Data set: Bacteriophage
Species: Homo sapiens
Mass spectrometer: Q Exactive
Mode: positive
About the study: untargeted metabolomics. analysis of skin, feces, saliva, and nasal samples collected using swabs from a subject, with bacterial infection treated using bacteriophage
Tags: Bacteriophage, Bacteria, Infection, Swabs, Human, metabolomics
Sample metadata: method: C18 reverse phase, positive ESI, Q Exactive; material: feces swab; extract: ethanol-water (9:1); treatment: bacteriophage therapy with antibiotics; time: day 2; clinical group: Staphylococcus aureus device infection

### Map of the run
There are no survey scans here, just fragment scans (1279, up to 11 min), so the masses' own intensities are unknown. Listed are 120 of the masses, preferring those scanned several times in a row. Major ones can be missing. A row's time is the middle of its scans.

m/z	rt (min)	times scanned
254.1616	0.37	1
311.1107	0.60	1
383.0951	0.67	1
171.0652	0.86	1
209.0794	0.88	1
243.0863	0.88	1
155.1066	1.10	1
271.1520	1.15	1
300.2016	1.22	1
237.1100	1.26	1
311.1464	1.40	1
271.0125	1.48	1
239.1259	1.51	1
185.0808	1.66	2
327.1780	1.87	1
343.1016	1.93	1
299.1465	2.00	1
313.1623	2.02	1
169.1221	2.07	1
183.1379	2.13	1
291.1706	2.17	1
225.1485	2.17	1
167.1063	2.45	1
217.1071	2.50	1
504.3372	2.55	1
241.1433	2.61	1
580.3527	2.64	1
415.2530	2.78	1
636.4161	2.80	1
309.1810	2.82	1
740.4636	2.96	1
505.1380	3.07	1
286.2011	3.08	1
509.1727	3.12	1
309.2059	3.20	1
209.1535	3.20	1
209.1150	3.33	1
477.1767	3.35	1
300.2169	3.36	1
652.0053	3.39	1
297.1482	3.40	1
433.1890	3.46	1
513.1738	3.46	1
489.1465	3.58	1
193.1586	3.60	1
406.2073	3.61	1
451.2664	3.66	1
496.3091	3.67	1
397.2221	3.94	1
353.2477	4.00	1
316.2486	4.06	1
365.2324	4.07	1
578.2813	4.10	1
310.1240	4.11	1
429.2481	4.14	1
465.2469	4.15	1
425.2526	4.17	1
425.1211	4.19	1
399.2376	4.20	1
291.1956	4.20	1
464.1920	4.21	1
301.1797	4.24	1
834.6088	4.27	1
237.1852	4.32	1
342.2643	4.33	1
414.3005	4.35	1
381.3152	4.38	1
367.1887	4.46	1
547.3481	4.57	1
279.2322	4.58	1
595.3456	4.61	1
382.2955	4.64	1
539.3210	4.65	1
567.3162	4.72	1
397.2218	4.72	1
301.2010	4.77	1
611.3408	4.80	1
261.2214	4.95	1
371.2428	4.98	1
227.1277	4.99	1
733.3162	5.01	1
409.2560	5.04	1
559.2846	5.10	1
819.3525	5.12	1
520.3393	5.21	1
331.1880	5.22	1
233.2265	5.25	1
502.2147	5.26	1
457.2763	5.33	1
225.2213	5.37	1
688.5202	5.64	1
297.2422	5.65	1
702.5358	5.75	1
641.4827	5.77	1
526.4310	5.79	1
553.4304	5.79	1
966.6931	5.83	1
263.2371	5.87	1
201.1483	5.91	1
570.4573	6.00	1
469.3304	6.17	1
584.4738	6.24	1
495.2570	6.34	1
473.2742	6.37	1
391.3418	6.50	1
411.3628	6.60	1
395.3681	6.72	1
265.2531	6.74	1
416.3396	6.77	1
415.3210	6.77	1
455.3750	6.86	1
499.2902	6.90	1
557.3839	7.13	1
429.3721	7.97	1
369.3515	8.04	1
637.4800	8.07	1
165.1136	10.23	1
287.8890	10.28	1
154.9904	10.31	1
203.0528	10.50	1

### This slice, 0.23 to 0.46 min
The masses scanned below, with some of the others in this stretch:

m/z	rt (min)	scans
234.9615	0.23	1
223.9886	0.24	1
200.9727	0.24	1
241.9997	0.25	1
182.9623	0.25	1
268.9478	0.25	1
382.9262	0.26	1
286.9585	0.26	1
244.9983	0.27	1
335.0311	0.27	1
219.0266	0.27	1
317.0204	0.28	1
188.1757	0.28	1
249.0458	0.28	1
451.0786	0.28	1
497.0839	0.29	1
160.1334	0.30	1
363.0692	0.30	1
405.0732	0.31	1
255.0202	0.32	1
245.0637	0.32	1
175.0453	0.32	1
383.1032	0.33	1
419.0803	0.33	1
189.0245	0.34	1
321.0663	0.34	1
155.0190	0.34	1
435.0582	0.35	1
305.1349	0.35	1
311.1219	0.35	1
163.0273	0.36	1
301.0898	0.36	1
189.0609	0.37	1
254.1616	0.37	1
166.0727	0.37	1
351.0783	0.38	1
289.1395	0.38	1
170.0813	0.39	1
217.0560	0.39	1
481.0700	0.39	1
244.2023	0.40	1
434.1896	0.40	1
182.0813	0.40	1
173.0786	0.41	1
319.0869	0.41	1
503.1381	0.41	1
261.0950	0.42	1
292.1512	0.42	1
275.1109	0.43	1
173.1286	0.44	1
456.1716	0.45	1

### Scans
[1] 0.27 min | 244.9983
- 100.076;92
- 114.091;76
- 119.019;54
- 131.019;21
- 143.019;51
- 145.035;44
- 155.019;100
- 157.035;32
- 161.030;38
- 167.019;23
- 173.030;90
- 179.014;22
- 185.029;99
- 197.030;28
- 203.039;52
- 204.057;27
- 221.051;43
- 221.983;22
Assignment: No confident formula. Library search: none.

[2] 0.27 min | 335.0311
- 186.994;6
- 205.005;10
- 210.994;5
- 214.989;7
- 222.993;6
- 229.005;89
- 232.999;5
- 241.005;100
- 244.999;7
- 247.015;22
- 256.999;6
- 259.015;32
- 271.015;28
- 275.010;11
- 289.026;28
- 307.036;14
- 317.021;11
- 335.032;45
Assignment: Mass differences fit CO to 307.036, CH2O2 to 289.026, C2H4O2 to 275.010, CH2O2 + H2O to 271.015. Tentative formulas, best first: C15H12O7P+, score 0.78; C9H16KN2O7S+, score 0.17. If C15H12O7P+: fragment formulas: 317.021 C15H10O6P+, 307.036 C14H12O6P+, 289.026 C14H10O5P+, 275.010 C13H8O5P+, 271.015 C14H8O4P+, 259.015 C13H8O4P+, 247.015 C12H8O4P+, 232.999 C11H6O4P+, 205.005 C10H6O3P+. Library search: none.

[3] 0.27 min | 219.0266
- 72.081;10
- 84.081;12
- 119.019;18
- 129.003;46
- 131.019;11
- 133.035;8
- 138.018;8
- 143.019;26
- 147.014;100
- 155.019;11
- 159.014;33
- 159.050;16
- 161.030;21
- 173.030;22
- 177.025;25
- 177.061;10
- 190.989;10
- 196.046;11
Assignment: No confident formula. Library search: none.

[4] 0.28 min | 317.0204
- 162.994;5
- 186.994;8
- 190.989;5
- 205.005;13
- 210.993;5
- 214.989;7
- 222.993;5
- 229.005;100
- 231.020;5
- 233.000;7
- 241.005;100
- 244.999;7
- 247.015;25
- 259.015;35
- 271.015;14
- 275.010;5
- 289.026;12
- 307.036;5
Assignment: Reads as metal adduct ion.

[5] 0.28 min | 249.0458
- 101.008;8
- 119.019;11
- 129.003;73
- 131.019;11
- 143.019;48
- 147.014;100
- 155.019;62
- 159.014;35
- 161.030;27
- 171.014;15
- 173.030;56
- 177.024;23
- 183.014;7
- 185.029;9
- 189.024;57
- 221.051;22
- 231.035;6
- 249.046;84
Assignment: Mass differences fit CO to 221.051, C2H4O2 to 189.024. No confident formula. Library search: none.

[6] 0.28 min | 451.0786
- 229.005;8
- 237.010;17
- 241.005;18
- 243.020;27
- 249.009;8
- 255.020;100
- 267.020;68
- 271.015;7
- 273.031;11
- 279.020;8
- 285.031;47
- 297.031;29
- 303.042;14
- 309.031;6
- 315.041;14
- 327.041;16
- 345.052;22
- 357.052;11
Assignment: Tentative formulas, best first: C17H20N2NaO9S+, score 0.47. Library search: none.

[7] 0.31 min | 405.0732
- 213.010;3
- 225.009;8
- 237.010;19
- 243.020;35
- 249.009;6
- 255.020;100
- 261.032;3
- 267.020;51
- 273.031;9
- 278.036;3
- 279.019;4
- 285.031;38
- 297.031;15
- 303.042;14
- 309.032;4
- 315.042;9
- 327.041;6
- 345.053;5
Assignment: Mass differences fit C6H10O5 to 243.020. Tentative formulas, best first: C16H18N2NaO7S+, score 0.14. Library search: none.

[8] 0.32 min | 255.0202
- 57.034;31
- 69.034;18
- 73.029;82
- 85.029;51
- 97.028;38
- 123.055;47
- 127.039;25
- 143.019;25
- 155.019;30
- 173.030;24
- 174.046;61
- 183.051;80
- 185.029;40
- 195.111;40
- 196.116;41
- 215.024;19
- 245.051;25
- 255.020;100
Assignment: By mass alone: 123.055 C6H7N2O+. No confident formula. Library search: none.

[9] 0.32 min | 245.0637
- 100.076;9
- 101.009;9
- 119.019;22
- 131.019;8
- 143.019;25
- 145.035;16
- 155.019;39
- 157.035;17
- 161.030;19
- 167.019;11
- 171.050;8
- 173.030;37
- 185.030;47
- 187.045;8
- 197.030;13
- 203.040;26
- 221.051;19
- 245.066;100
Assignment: No confident formula. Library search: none.

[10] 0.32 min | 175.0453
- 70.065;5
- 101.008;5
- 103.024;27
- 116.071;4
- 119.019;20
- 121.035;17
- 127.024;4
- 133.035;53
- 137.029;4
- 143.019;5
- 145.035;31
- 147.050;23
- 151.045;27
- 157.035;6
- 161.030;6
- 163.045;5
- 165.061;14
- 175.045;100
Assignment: Mass differences fit H2O to 157.035, CO to 147.050, CH2O to 145.035, C2H2O to 133.035. No confident formula. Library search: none.

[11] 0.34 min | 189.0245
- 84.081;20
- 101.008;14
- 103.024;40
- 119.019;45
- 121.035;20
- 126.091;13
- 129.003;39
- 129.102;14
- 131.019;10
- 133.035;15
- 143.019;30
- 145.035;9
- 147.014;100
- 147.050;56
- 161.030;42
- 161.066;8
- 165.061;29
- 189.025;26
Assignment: Mass differences fit CO to 161.030, C2H2O to 147.014, C2H4O2 to 129.003, C3H2O3 to 103.024. No confident formula. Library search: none.

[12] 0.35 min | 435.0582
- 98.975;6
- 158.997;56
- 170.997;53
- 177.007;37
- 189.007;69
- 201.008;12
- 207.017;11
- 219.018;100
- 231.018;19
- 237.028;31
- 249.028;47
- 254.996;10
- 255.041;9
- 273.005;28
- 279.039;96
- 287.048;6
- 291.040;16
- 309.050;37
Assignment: Reads as metal adduct ion.

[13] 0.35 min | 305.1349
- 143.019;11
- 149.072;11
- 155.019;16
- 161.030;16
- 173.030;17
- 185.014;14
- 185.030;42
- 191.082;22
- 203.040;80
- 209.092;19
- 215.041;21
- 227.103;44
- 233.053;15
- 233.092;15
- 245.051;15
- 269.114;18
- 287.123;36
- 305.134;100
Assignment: Mass differences fit 2 H2O to 269.114. No confident formula. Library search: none.

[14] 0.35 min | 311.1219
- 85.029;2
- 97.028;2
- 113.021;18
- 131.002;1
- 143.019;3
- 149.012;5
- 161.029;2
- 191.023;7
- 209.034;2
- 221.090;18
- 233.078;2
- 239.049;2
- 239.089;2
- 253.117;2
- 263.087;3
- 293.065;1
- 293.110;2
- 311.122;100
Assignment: C12H20N2NaO6+; most likely C12H20N2O6 as [M+Na]+. No structure assigned. Likely class: Diazines. This ion alone may not settle the call.
Assigned peaks:
311.122 precursor
293.110 C12H18N2NaO5+ (H2O lost)
239.089 C10H16NaO5+ (C2H4N2O lost)
221.090 C9H14N2NaO3+ (C3H6O3 lost)
113.021 C3H6NaO3+
97.028 C5H5O2+
85.029 C4H5O2+

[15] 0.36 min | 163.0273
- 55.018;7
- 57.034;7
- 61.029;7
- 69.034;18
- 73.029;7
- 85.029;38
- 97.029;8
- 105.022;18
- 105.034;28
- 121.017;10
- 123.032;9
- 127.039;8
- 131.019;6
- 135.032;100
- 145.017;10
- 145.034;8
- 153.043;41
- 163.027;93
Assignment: Mass differences fit H2O to 145.017, CO to 135.032, C2H2O to 121.017. By mass alone: 97.029 C5H5O2+, 85.029 C4H5O2+, 73.029 C3H5O2+, 69.034 C4H5O+, 61.029 C2H5O2+, 57.034 C3H5O+, 55.018 C3H3O+. No confident formula. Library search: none.

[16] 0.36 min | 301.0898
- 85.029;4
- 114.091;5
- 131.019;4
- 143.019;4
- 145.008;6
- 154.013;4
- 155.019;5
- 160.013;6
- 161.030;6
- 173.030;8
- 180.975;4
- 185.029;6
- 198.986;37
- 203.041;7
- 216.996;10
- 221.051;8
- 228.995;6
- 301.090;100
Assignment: Tentative composition C11H18NaO8+. This ion alone may not settle the call.

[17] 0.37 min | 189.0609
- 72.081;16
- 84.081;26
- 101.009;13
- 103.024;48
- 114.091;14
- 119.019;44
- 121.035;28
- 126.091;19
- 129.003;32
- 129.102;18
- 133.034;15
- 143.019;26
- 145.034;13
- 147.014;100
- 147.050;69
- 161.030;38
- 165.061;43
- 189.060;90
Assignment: Mass differences fit C2H4 to 161.030, C2H2O to 147.050, C3H6 to 147.014, C2H6O to 143.019. No confident formula. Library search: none.

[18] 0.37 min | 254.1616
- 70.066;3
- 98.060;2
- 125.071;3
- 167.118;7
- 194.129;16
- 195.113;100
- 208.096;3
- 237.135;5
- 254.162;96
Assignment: [M+H]+ of C11H19N5O2; a weak lead is Verpacamide A, NC(N)=NCCCC1NC(=O)C2CCCN2C1=O or something close to it. Likely class: Carboxylic acids and derivatives.
Assigned peaks:
254.162 precursor
237.135 C11H17N4O2+ (NH3 lost)
195.113 C10H15N2O2+ (CH5N3 lost)
194.129 C10H16N3O+ (CH4N2O lost)
167.118 C9H15N2O+ (C2H5N3O lost)

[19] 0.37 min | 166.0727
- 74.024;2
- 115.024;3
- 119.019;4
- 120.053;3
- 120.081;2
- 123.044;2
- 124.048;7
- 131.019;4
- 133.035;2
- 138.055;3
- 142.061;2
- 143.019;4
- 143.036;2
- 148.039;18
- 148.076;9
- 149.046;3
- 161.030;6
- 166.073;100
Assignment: Mass differences fit NH3 to 149.046. By mass alone: 149.046 C6H5N4O+, 138.055 C7H8NO2+, 123.044 C7H7O2+, 120.081 C8H10N+, 74.024 C2H4NO2+. No confident formula. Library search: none.

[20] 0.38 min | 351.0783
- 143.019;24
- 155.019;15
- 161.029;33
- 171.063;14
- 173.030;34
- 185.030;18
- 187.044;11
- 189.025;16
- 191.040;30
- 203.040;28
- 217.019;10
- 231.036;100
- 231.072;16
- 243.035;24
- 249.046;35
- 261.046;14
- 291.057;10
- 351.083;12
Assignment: Mass differences fit C6H10O5 to 189.025. Tentative formulas, best first: C10H15N4O10+, score 0.50. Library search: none.

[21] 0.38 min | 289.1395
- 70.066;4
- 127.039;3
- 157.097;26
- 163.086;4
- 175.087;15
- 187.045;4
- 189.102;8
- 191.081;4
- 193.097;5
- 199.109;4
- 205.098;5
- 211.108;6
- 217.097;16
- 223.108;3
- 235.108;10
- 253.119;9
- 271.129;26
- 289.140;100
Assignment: Appears at about the same time as scan 14, and together they fit one molecule, C12H20N2O6, as [M+Na]+ there and [M+H]+ here. The ion is then C12H21N2O6+.
Assigned peaks:
289.140 precursor
271.129 C12H19N2O5+ (H2O lost)
253.119 C12H17N2O4+ (2 H2O lost)
235.108 C12H15N2O3+ (3 H2O lost)
223.108 C11H15N2O3+
217.097 C12H13N2O2+
211.108 C10H15N2O3+ (C2H6O3 lost)
205.098 C11H13N2O2+
199.109 C9H15N2O3+ (C3H6O3 lost)
193.097 C10H13N2O2+
189.102 C11H13N2O+
175.087 C10H11N2O+
163.086 C9H11N2O+
157.097 C7H13N2O2+
127.039 C6H7O3+
70.066 C4H8N+

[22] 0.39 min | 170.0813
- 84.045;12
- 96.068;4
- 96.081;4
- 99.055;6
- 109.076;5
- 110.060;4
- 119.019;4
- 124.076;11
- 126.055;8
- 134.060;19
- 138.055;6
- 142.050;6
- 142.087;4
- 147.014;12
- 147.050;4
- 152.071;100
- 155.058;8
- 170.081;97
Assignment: C8H12NO3+; most likely C8H11NO3 as [M+H]+. No structure assigned. This scan alone may not settle the call.
Ranked candidates for C8H11NO3 [M+H]+:
pyridoxine, Cc1ncc(CO)c(CO)c1O, p=25%
2,5-bis(hydroxymethyl)-4-methylpyridin-3-ol, Cc1c(CO)cnc(CO)c1O, p=6%
not listed, p=69%
Assigned peaks:
170.081 precursor
152.071 C8H10NO2+ (H2O lost)
142.050 C6H8NO3+ (C2H4 lost)
138.055 C7H8NO2+ (CH4O lost)
134.060 C8H8NO+ (2 H2O lost)
126.055 C6H8NO2+ (C2H4O lost)
124.076 C7H10NO+ (CH2O2 lost)
96.081 C6H10N+ (C2H2O3 lost)
84.045 C4H6NO+ (C4H6O2 lost)

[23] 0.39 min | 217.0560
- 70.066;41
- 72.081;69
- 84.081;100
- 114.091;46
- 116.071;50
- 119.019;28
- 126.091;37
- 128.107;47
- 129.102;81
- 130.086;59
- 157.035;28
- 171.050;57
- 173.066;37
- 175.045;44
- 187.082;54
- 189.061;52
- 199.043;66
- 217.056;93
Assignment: Mass differences fit CO to 189.061, C2H2O to 175.045, CO2 to 173.066, CH2O2 to 171.050. No confident formula. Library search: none.

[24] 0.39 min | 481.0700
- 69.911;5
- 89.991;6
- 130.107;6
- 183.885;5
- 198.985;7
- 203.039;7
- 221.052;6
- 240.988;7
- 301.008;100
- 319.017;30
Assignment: Mass differences fit C6H10O5 to 319.017, C6H12O6 to 301.008. No confident formula. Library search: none.

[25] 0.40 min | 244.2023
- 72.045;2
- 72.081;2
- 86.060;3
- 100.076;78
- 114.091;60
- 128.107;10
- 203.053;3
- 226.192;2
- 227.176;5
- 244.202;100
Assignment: Composition C12H26N3O2+; not identified further. Likely class: Carboxylic acids and derivatives.
Assigned peaks:
244.202 precursor
227.176 C12H23N2O2+ (NH3 lost)
128.107 C7H14NO+
114.091 C6H12NO+
100.076 C5H10NO+

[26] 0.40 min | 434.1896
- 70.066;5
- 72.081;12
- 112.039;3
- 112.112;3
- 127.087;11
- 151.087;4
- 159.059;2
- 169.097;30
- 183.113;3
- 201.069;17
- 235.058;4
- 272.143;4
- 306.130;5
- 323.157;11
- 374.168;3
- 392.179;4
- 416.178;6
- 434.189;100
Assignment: C17H32N5O4S2+; most likely C17H31N5O4S2 as [M+H]+. No structure assigned. Likely class: Carboxylic acids and derivatives.
Assigned peaks:
434.189 precursor
416.178 C17H30N5O3S2+ (H2O lost)
392.179 C15H30N5O3S2+ (C2H2O lost)
374.168 C15H28N5O2S2+ (C2H4O2 lost)
323.157 C12H27N4O2S2+
306.130 C12H24N3O2S2+
272.143 C12H22N3O2S+
183.113 C9H15N2O2+
169.097 C8H13N2O2+
159.059 C6H11N2OS+
151.087 C8H11N2O+
127.087 C6H11N2O+
112.112 C7H14N+
112.039 C5H6NO2+
72.081 C4H10N+
70.066 C4H8N+

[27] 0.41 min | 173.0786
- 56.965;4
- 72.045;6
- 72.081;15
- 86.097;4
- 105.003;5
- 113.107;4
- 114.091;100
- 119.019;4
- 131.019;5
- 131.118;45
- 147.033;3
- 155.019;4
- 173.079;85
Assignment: Tentative composition C6H14NaO4+. This scan alone may not settle the call. Some main peaks are unassigned, so the spectrum may be mixed.

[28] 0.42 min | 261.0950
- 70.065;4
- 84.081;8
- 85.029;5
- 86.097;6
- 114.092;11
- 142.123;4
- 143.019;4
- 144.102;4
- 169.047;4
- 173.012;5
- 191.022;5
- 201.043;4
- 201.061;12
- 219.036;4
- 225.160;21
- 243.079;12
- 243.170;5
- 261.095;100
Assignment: By mass alone: 114.092 C6H12NO+, 86.097 C5H12N+, 85.029 C4H5O2+, 84.081 C5H10N+, 70.065 C4H8N+. No confident formula. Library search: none.

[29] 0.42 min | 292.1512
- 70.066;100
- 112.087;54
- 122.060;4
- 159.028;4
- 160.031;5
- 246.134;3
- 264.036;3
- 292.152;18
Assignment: Mass differences fit C6H12O6 to 112.087. By mass alone: 112.087 C5H10N3+, 70.066 C4H8N+. No confident formula. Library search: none.

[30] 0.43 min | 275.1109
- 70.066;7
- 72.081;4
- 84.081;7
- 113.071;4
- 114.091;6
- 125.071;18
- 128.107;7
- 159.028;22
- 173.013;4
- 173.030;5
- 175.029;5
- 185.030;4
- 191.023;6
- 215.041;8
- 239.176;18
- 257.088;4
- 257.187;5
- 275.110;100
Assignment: By mass alone: 128.107 C7H14NO+, 125.071 C6H9N2O+, 114.091 C6H12NO+, 113.071 C5H9N2O+, 84.081 C5H10N+, 72.081 C4H10N+, 70.066 C4H8N+. No confident formula. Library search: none.

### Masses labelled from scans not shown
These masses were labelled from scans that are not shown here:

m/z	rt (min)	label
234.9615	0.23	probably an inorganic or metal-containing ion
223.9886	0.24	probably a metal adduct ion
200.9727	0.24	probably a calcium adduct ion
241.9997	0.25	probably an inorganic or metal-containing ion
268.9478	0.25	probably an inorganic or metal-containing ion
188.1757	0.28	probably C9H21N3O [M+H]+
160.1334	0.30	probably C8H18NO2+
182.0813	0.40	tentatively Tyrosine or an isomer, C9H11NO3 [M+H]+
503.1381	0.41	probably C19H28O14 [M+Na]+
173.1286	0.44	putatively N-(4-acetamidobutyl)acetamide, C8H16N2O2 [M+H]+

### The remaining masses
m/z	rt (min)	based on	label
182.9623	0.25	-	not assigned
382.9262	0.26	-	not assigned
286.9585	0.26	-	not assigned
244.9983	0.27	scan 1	not assigned
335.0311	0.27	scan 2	not assigned
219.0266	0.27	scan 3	not assigned
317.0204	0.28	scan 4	probably a metal adduct ion
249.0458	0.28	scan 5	not assigned
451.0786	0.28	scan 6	not assigned
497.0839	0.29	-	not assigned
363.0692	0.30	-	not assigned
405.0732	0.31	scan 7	not assigned
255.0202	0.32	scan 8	not assigned
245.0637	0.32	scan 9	not assigned
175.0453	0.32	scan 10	not assigned
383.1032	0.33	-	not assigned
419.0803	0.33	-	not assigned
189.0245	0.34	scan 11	not assigned
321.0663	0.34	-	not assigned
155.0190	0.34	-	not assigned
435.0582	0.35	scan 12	probably a metal adduct ion
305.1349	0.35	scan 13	not assigned
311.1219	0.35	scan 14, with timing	probably [M+Na]+ of the molecule that gives 289.1395 (C12H20N2O6)
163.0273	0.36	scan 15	not assigned
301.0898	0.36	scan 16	tentatively C11H18NaO8+
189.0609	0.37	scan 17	not assigned
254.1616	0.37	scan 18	tentatively Verpacamide A or an isomer, C11H19N5O2 [M+H]+
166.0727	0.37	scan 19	not assigned
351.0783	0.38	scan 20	not assigned
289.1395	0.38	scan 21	probably C12H20N2O6 [M+H]+
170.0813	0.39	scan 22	probably C8H11NO3 [M+H]+
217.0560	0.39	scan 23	not assigned
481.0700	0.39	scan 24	not assigned
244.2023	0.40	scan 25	C12H26N3O2+
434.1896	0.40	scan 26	probably C17H31N5O4S2 [M+H]+
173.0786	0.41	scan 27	tentatively C6H14NaO4+ (the spectrum may be mixed)
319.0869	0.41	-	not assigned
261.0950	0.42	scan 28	not assigned
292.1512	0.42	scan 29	not assigned
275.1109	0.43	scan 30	not assigned
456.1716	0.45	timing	probably [M+Na]+ of the molecule that gives 434.1896 (C17H31N5O4S2)

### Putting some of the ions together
- At 0.38 min, 2 masses probably come from one molecule, C12H20N2O6: 289.1395 [M+H]+ and 311.1219 [M+Na]+.
- At 0.40 min, 2 masses probably come from one molecule, C17H31N5O4S2: 434.1896 [M+H]+ and 456.1716 [M+Na]+.